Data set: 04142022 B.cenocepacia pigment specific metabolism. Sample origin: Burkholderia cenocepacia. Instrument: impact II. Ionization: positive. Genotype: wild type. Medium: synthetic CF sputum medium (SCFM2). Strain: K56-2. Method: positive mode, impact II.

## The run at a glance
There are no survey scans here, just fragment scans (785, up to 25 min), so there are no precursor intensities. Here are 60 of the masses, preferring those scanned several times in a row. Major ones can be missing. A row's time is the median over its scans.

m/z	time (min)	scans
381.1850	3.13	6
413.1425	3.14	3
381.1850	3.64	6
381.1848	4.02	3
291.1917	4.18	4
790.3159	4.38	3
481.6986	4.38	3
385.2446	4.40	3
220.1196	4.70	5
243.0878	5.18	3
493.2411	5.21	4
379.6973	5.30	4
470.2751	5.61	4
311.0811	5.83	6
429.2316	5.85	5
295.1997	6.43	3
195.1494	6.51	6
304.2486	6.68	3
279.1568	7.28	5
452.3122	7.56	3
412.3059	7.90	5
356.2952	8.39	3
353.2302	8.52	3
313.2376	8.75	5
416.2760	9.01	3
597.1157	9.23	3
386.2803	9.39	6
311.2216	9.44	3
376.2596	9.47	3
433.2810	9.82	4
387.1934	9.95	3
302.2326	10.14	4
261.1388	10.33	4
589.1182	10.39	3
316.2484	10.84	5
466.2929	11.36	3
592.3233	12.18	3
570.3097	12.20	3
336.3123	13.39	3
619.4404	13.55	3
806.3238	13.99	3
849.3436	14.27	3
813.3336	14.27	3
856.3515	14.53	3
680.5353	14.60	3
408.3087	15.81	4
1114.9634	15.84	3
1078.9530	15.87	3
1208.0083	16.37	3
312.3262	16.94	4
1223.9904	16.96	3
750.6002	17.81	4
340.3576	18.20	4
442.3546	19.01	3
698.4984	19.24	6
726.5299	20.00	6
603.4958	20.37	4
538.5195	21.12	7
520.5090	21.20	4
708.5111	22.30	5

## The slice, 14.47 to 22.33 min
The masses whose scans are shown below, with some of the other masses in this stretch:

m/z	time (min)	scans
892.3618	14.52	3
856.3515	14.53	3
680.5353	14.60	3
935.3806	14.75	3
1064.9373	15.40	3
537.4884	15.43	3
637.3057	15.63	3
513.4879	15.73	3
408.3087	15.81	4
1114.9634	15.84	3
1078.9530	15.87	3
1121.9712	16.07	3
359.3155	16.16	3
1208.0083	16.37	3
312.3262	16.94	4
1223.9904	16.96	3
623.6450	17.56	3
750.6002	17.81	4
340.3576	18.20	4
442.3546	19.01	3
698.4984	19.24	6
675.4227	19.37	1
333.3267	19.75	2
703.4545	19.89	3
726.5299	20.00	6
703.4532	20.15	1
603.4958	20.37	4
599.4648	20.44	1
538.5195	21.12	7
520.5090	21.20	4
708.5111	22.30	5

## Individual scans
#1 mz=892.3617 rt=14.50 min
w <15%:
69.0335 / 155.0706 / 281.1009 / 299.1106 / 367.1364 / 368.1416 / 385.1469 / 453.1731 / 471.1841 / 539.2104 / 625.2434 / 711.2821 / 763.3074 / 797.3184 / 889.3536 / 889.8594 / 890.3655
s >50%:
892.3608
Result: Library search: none. Formula: undetermined. Fragments with one fitting formula: 155.0706 C8H11O3+, 69.0335 C4H5O+.

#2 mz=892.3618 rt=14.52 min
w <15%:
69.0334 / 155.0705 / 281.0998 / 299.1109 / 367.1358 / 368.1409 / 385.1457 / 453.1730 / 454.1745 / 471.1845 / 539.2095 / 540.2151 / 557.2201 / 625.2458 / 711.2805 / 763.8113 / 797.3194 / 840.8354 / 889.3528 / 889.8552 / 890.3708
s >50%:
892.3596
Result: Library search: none. Formula: undetermined. Fragments with one fitting formula: 155.0705 C8H11O3+, 69.0334 C4H5O+.

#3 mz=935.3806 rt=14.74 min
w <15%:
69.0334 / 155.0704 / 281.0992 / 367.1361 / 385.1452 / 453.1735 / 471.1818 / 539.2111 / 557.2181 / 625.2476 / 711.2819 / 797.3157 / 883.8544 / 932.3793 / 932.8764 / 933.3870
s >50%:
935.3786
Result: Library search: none. Formula: undetermined. Fragments with one fitting formula: 155.0704 C8H11O3+, 69.0334 C4H5O+.

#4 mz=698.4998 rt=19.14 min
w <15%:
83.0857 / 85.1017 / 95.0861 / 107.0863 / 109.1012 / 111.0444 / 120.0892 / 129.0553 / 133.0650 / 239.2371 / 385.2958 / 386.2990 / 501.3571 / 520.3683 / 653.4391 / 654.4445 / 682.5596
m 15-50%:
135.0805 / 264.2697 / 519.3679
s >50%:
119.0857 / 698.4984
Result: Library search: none. Formula candidates: C42H68NO7+, score 0.70. The first would be C42H67NO7 as [M+H]+. Under C42H68NO7+: peaks explained: 653.4391 C40H61O7+, 519.3679 C31H51O6+, 501.3571 C31H49O5+, 385.2958 C22H41O5+, 239.2371 C16H31O+, 135.0805 C9H11O+, 129.0553 C6H9O3+, 119.0857 C9H11+, 111.0444 C6H7O2+, 109.1012 C8H13+, 107.0863 C8H11+, 95.0861 C7H11+, 85.1017 C6H13+, 83.0857 C6H11+.

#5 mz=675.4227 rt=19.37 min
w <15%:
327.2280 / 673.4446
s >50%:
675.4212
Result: Tentative composition C40H60NaO7+. This ion alone may not settle the call.

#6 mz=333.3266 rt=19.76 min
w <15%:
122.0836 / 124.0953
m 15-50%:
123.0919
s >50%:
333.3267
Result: Tentative composition C22H41N2+.
Structure candidates for C22H41N2 [M]+, most likely first: N,N-dimethyl-1-pentadecylpyridin-1-ium-4-amine, CCCCCCCCCCCCCCC[n+]1ccc(N(C)C)cc1 0.26; other 0.74
Fragment ions: 122.0836 C7H10N2+•; 123.0919 C7H11N2+; 333.3267 C22H41N2+ (precursor)

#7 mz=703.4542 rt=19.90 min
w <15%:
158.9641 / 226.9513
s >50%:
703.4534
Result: Tentative composition C42H64NaO7+. This ion alone may not settle the call.

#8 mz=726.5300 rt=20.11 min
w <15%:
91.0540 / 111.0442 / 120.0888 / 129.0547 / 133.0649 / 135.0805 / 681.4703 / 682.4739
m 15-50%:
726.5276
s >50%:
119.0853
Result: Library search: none. Formula candidates: C44H72NO7+, score 0.74. The first would be C44H71NO7 as [M+H]+. Under C44H72NO7+: peaks explained: 681.4703 C42H65O7+, 135.0805 C9H11O+, 129.0547 C6H9O3+, 119.0853 C9H11+, 111.0442 C6H7O2+.

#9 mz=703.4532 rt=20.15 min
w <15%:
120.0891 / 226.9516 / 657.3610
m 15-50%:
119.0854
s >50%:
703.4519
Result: Tentative composition C42H64NaO7+. This ion alone may not settle the call.
Fragment ions: 119.0854 C9H11+; 703.4519 C42H64NaO7+ (precursor)

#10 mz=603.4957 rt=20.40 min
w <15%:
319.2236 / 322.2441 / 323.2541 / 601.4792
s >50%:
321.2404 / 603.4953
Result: C36H68NaO5+; most likely C36H68O5 as [M+Na]+. No structure assigned.
Structure candidates for C36H68O5 [M+Na]+, most likely first: 12-[(Z,12R)-12-hydroxyoctadec-9-enoyl]oxyoctadecanoic acid, CCCCCCC(O)CC=CCCCCCCCC(=O)OC(CCCCCC)CCCCCCCCCCC(=O)O 0.25; [(Z,12R)-12-hydroxyoctadec-9-enoyl] 12-hydroxyoctadecanoate, CCCCCCC(O)CC=CCCCCCCCC(=O)OC(=O)CCCCCCCCCCC(O)CCCCCC 0.07; other 0.68
Fragment ions: 321.2404 C18H34NaO3+; 603.4953 C36H68NaO5+ (precursor)

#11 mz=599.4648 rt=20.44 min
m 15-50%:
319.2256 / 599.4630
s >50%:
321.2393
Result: Tentative composition C36H64NaO5+.
Fragment ions: 321.2393 C18H34NaO3+; 599.4630 C36H64NaO5+ (precursor)

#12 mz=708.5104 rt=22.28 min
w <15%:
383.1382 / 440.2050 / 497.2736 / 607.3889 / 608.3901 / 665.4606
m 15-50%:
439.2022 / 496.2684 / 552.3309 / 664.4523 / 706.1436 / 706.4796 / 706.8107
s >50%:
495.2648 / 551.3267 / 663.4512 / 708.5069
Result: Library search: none. Formula candidates: C46H66N3O3+, score 0.16. Losses from the precursor: C2H7N to 663.4512.

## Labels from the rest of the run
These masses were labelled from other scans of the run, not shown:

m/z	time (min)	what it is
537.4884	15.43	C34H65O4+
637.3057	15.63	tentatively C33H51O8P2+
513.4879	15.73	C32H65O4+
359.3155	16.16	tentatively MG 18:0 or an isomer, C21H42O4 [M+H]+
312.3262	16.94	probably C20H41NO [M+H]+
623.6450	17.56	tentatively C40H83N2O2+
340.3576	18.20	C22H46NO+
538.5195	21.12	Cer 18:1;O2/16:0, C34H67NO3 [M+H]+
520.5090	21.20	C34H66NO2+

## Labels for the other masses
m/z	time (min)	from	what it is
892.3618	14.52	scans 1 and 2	unassigned
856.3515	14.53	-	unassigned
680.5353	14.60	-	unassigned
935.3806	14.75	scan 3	unassigned
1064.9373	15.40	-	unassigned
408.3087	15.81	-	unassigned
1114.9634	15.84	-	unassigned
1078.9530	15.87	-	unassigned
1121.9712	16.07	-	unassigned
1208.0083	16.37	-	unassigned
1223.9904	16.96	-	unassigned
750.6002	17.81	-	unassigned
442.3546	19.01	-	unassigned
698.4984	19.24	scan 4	unassigned
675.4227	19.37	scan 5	tentatively C40H60NaO7+
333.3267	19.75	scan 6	tentatively C22H41N2+
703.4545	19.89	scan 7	tentatively C42H64NaO7+
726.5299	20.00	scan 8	unassigned
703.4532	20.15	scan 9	tentatively C42H64NaO7+
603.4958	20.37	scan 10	probably C36H68O5 [M+Na]+
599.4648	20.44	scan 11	tentatively C36H64NaO5+
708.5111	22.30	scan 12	unassigned